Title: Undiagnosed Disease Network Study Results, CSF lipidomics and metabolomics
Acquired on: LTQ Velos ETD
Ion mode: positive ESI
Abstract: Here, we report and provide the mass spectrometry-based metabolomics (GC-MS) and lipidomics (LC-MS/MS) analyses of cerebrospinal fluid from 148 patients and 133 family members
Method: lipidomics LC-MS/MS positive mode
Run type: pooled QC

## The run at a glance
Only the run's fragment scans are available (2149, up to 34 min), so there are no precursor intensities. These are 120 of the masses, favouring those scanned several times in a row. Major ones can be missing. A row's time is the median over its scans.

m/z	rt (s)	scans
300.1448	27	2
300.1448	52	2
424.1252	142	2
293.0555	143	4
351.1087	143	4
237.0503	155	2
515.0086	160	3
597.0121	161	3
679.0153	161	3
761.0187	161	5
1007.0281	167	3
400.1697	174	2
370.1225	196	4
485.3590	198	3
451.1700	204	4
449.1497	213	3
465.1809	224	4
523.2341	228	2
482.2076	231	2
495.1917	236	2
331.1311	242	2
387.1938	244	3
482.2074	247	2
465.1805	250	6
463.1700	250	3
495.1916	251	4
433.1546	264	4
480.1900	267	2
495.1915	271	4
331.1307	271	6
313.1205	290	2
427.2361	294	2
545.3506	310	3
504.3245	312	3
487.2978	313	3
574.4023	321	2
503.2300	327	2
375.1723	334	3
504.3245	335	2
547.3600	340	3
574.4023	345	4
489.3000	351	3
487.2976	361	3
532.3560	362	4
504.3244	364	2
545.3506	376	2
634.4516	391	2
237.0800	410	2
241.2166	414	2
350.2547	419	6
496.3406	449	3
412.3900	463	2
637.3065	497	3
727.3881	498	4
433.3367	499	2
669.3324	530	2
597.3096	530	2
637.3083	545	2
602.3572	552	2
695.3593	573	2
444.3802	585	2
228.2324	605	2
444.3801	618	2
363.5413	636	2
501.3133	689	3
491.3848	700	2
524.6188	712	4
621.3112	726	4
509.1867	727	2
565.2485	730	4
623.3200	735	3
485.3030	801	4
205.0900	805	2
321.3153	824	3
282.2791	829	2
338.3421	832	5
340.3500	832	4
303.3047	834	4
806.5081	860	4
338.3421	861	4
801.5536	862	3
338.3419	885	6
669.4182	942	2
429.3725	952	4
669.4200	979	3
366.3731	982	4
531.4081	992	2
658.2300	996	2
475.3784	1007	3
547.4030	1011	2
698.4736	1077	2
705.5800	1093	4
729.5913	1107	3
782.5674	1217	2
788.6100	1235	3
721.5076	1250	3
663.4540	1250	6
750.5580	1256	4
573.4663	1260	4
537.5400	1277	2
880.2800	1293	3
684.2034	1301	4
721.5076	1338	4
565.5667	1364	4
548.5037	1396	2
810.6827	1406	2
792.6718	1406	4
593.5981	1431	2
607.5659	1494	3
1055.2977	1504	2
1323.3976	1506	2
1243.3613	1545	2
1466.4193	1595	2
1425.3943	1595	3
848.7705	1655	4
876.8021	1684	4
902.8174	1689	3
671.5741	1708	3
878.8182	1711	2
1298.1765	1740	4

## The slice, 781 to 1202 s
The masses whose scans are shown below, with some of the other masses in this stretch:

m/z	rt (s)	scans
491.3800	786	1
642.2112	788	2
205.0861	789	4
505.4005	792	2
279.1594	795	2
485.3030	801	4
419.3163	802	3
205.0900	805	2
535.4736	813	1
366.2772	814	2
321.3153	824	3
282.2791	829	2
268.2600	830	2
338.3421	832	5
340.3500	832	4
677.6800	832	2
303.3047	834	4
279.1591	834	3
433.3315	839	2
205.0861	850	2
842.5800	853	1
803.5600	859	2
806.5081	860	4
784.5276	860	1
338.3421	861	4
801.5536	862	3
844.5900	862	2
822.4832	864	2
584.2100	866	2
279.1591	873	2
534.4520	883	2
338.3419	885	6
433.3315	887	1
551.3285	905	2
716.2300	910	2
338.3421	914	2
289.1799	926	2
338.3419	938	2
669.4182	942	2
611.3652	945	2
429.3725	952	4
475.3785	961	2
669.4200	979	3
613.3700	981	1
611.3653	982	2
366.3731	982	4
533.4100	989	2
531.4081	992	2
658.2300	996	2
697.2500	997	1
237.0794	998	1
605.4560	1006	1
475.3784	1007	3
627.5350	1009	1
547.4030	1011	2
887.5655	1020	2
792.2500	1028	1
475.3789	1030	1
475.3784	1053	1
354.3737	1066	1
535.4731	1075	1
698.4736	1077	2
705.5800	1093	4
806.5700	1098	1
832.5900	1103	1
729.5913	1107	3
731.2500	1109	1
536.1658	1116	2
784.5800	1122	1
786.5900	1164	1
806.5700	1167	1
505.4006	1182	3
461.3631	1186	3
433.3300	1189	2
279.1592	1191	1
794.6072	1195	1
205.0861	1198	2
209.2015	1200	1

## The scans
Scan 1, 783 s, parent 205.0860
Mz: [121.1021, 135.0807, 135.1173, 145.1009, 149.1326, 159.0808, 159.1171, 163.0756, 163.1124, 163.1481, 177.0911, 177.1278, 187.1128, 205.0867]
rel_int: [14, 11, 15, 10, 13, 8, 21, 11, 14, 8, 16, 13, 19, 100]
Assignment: Tentative composition C12H13O3+. This scan alone may not settle the call.

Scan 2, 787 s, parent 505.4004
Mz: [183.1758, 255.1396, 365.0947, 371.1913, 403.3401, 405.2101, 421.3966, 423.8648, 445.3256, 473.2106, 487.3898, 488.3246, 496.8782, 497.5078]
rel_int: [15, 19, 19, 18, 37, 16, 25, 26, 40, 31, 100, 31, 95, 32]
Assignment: Tentative composition C30H53N2O4+.

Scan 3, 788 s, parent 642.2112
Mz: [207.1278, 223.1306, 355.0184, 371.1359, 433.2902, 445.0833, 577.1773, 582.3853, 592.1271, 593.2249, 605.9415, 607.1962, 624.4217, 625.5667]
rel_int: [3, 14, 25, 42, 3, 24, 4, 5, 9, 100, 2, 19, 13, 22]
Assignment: Likely siloxane background ion. This scan alone may not settle the call. (p = 0.93)

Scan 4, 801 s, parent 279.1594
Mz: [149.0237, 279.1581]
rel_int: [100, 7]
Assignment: [M+H]+ of C16H22O4; a weak lead is Dibutyl phthalate, CCCCOC(=O)c1ccccc1C(=O)OCCCC or something close to it. (p = 0.52). Likely class: Benzene and substituted derivatives.
Annotated peaks: m/z 149.0237 C8H5O3+ (C8H18O lost) | m/z 279.1581 precursor

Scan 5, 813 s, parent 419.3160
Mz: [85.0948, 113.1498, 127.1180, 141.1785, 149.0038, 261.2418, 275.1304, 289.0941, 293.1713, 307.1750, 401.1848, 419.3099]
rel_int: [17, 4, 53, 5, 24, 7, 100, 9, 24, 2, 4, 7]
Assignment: Composition C26H43O4+; not identified further. This scan alone may not settle the call. Some main peaks are unassigned, so the spectrum may be mixed.

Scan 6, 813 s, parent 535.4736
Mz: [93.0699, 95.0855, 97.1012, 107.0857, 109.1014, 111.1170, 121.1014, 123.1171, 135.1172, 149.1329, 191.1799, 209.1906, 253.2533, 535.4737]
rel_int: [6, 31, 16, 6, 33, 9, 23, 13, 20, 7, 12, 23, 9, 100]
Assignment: Tentative composition C34H63O4+.
Annotated peaks: m/z 93.0699 C7H9+ | m/z 95.0855 C7H11+ | m/z 97.1012 C7H13+ | m/z 107.0857 C8H11+ | m/z 109.1014 C8H13+ | m/z 111.1170 C8H15+ | m/z 121.1014 C9H13+ | m/z 123.1171 C9H15+ | m/z 135.1172 C10H15+ | m/z 149.1329 C11H17+ | m/z 191.1799 C14H23+ | m/z 209.1906 C14H25O+ | m/z 253.2533 C17H33O+ | m/z 535.4737 precursor

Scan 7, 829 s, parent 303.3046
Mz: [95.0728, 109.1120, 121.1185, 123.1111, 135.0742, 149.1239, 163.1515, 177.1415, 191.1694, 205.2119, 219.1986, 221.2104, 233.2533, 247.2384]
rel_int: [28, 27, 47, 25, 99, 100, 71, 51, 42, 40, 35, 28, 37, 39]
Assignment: Composition C22H39+; not identified further. This scan alone may not settle the call. Some main peaks are unassigned, so the spectrum may be mixed.

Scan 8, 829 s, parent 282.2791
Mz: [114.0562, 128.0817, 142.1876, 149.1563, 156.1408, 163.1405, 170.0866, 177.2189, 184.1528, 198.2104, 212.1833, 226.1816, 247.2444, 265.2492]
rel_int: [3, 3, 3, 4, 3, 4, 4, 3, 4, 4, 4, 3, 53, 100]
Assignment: Composition C18H36NO+; not identified further. This scan alone may not settle the call.

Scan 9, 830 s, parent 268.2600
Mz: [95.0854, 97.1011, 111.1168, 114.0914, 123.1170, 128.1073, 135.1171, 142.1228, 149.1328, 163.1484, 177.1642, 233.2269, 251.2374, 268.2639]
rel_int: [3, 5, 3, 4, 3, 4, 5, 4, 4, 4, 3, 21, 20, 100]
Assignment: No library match. No formula scored well.

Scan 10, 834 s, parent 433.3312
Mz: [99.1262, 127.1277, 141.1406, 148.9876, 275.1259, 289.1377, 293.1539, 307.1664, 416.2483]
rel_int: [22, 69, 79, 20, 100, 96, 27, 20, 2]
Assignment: Tentative composition C27H45O4+. This scan alone may not settle the call. Some main peaks are unassigned, so the spectrum may be mixed.

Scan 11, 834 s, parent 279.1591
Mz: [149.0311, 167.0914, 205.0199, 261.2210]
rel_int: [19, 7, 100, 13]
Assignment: Tentative composition C16H23O4+. Some main peaks are unassigned, so the spectrum may be mixed.

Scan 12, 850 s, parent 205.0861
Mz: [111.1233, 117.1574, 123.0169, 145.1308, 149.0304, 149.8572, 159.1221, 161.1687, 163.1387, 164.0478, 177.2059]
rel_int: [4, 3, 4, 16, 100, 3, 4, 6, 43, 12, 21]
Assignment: Composition C12H13O3+; not identified further. This scan alone may not settle the call. Some main peaks are unassigned, so the spectrum may be mixed.

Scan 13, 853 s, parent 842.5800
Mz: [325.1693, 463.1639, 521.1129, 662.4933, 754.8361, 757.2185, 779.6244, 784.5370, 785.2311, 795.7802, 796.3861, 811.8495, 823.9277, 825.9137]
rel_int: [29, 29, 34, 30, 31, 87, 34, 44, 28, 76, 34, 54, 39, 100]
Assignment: Tentative composition C50H76N5O6+. This ion alone may not settle the call.

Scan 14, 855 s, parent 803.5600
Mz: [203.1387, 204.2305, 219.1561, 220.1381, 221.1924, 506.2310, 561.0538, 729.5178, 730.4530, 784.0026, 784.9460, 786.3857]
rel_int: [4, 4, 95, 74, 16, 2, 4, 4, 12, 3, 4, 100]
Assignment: Tentative composition C48H73N4O6+. The selected precursor is its M+2 isotope peak.

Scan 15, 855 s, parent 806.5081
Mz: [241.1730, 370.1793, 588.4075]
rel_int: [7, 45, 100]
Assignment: Likely formula C48H69N3O6 ([M+Na]+, ion C48H69N3NaO6+). This scan alone may not settle the call. (p = 0.75).
Annotated peaks: m/z 370.1793 C23H25NNaO2+ | m/z 588.4075 C38H54NO4+

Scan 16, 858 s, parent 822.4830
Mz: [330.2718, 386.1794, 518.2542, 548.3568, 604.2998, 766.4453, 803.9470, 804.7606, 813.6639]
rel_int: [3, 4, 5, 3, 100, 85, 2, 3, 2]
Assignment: Comes out with scan 15, and together they fit one molecule, C48H69N3O6, as [M+Na]+ there and [M+K]+ here. The ion is then C48H69KN3O6+.

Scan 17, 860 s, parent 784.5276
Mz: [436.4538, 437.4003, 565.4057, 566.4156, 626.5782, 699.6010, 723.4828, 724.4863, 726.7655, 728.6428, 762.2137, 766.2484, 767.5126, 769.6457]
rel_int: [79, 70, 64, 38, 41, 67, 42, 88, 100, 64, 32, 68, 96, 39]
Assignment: Appears at about the same time as scan 15, and together they fit one molecule, C48H69N3O6, as [M+Na]+ there and [M+H]+ here. That would make the ion C48H70N3O6+.

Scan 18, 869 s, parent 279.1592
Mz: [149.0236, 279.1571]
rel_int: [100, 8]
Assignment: Likely formula C16H22O4 ([M+H]+, ion C16H23O4+). (p = 0.79).
Annotated peaks: m/z 149.0236 C8H5O3+ (C8H18O lost) | m/z 279.1571 precursor
Structure candidates for C16H22O4 [M+H]+, most likely first: Dibutyl phthalate, CCCCOC(=O)c1ccccc1C(=O)OCCCC: 0.30 | Octyl hydrogen phthalate, CCCCCCCCOC(=O)c1ccccc1C(=O)O: 0.07 | Diisobutyl phthalate, CC(C)COC(=O)c1ccccc1C(=O)OCC(C)C: 0.07 | not listed: 0.56

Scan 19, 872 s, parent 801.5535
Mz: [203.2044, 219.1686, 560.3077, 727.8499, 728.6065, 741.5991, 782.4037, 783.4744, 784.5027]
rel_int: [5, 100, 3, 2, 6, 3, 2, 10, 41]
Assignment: This mass peaks at the same time as that of scan 15, and together they fit one molecule, C48H69N3O6, as [M+Na]+ there and [M+NH4]+ here. That would make the ion C48H73N4O6+.

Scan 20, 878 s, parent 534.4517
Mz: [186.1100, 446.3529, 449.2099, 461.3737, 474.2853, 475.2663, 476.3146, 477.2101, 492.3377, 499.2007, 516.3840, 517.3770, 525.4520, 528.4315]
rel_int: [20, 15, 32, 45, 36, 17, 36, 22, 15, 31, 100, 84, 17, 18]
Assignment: Tentative composition C33H60NO4+. This scan alone may not settle the call. Some main peaks are unassigned, so the spectrum may be mixed.

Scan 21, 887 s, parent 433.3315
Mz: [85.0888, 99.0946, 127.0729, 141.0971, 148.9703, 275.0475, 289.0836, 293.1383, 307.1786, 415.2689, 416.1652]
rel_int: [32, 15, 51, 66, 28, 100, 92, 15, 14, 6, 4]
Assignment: Tentative composition C27H45O4+. This scan alone may not settle the call. Some main peaks are unassigned, so the spectrum may be mixed.

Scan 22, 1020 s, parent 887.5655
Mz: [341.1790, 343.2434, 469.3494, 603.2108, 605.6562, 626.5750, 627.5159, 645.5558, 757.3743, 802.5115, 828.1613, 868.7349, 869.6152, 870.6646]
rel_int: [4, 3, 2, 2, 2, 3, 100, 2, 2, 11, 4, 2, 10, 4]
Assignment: Tentative composition C52H80NaO10+. (p = 0.57).
Annotated peaks: m/z 627.5159 C44H67O2+

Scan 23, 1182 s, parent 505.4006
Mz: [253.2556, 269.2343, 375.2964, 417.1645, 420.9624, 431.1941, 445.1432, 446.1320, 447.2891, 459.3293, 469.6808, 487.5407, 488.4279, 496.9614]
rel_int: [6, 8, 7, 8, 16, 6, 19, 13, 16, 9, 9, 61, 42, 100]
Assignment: Tentative composition C30H53N2O4+. This scan alone may not settle the call. Some main peaks are unassigned, so the spectrum may be mixed.

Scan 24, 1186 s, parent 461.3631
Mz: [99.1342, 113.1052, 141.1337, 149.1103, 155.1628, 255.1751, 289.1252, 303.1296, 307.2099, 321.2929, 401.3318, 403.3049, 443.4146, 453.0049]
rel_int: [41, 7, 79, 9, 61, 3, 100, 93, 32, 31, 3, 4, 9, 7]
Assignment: Composition C29H49O4+; not identified further. This scan alone may not settle the call. Some main peaks are unassigned, so the spectrum may be mixed.

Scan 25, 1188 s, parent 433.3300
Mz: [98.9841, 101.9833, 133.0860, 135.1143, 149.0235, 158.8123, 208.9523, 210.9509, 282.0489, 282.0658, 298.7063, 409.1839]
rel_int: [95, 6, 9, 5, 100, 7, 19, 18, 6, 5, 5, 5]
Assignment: Tentative composition C27H45O4+.

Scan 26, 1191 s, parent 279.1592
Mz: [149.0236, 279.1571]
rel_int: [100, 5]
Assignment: Likely formula C16H22O4 ([M+H]+, ion C16H23O4+). (p = 0.78).
Annotated peaks: m/z 149.0236 C8H5O3+ (C8H18O lost) | m/z 279.1571 precursor
Structure candidates for C16H22O4 [M+H]+, most likely first: Dibutyl phthalate, CCCCOC(=O)c1ccccc1C(=O)OCCCC: 0.30 | Octyl hydrogen phthalate, CCCCCCCCOC(=O)c1ccccc1C(=O)O: 0.06 | Diisobutyl phthalate, CC(C)COC(=O)c1ccccc1C(=O)OCC(C)C: 0.06 | not listed: 0.58

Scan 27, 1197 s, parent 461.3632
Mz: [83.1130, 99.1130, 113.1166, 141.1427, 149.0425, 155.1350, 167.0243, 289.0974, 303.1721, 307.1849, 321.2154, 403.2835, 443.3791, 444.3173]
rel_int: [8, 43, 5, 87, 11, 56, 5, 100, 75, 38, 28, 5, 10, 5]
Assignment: Composition C29H49O4+; not identified further. This scan alone may not settle the call. Some main peaks are unassigned, so the spectrum may be mixed.

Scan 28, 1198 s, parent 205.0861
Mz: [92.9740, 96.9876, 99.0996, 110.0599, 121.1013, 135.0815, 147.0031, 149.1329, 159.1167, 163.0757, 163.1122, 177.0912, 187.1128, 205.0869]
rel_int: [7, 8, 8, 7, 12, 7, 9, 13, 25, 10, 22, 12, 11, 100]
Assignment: Tentative composition C12H13O3+. This scan alone may not settle the call.

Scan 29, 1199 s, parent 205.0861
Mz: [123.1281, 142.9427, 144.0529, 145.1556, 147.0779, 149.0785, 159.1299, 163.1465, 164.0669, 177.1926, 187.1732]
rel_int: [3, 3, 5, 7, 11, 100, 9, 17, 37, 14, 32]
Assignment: Composition C12H13O3+; not identified further. This scan alone may not settle the call. Some main peaks are unassigned, so the spectrum may be mixed.

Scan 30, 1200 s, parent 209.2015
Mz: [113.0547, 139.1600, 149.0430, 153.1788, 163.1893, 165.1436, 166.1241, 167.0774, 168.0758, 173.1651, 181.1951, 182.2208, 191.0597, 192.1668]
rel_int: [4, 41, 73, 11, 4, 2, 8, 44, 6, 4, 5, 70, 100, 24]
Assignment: Composition C13H25N2+; not identified further. This scan alone may not settle the call. Some main peaks are unassigned, so the spectrum may be mixed.

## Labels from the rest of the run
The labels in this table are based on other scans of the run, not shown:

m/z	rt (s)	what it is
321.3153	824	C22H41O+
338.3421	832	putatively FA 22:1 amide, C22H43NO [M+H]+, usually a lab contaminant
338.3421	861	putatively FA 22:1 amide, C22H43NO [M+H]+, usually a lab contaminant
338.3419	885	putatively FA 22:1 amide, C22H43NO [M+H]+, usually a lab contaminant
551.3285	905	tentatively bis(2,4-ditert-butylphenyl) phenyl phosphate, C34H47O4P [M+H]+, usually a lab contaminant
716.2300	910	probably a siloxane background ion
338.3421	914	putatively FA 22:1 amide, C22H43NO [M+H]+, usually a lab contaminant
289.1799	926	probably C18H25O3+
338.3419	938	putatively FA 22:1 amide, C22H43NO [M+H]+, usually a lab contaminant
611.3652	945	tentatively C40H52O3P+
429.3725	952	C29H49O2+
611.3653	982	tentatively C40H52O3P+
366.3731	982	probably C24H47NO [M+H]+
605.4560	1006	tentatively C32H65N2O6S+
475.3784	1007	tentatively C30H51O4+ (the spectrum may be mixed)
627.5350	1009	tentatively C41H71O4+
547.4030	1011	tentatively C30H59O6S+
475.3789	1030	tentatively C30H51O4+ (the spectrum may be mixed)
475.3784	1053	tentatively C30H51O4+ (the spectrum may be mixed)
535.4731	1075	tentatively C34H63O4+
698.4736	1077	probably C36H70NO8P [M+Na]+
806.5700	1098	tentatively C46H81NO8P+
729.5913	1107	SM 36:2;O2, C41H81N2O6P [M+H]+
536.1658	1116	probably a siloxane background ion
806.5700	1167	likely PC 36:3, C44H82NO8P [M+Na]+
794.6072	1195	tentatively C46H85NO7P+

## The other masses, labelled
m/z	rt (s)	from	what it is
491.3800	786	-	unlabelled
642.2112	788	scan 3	probably a siloxane background ion
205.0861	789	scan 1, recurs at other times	tentatively C12H13O3+ (perhaps background, or a peak's tail)
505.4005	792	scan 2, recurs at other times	tentatively C30H53N2O4+ (perhaps background, or a peak's tail)
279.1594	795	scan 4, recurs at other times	tentatively Dibutyl phthalate or an isomer, C16H22O4 [M+H]+, usually a lab contaminant (perhaps background, or a peak's tail)
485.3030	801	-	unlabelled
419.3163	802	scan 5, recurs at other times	probably C26H43O4+ (the spectrum may be mixed) (perhaps background, or a peak's tail)
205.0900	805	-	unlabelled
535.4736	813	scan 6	tentatively C34H63O4+
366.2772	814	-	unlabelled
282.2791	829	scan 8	probably C18H36NO+
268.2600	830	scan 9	unlabelled
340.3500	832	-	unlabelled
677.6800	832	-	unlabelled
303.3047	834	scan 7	probably C22H39+ (the spectrum may be mixed)
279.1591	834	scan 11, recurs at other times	tentatively C16H23O4+ (the spectrum may be mixed) (perhaps background, or a peak's tail)
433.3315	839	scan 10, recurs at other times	tentatively C27H45O4+ (the spectrum may be mixed) (perhaps background, or a peak's tail)
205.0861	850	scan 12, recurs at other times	probably C12H13O3+ (the spectrum may be mixed) (perhaps background, or a peak's tail)
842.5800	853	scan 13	tentatively C50H76N5O6+
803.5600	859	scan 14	perhaps an isotope peak of C48H73N4O6+
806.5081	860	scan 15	probably C48H69N3O6 [M+Na]+
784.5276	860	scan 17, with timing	probably [M+H]+ of the molecule that gives 806.5081 (C48H69N3O6)
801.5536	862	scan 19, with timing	probably [M+NH4]+ of the molecule that gives 806.5081 (C48H69N3O6)
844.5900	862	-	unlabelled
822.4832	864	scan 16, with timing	probably [M+K]+ of the molecule that gives 806.5081 (C48H69N3O6)
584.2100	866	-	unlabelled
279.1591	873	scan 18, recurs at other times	probably C16H22O4 [M+H]+ (perhaps background, or a peak's tail)
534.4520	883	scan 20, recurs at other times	tentatively C33H60NO4+ (the spectrum may be mixed) (perhaps background, or a peak's tail)
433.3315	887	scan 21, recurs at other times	tentatively C27H45O4+ (the spectrum may be mixed) (perhaps background, or a peak's tail)
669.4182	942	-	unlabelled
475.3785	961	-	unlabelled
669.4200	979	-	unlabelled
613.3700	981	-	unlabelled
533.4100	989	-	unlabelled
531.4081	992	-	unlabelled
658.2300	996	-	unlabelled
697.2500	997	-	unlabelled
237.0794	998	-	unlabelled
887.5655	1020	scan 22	tentatively C52H80NaO10+
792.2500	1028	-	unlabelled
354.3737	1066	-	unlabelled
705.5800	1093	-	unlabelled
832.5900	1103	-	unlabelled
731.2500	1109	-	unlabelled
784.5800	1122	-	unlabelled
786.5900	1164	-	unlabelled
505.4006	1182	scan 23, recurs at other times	tentatively C30H53N2O4+ (the spectrum may be mixed) (perhaps background, or a peak's tail)
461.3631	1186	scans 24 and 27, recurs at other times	probably C29H49O4+ (the spectrum may be mixed) (perhaps background, or a peak's tail)
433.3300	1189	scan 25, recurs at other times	tentatively C27H45O4+ (perhaps background, or a peak's tail)
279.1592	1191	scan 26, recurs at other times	probably C16H22O4 [M+H]+ (perhaps background, or a peak's tail)
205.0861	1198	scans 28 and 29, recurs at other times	tentatively C12H13O3+ (perhaps background, or a peak's tail)
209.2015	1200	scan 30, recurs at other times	probably C13H25N2+ (the spectrum may be mixed) (perhaps background, or a peak's tail)

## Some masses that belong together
- At 860 s, 4 masses probably come from one molecule, C48H69N3O6: 806.5081 [M+Na]+, 784.5276 [M+H]+, 801.5536 [M+NH4]+ and 822.4832 [M+K]+.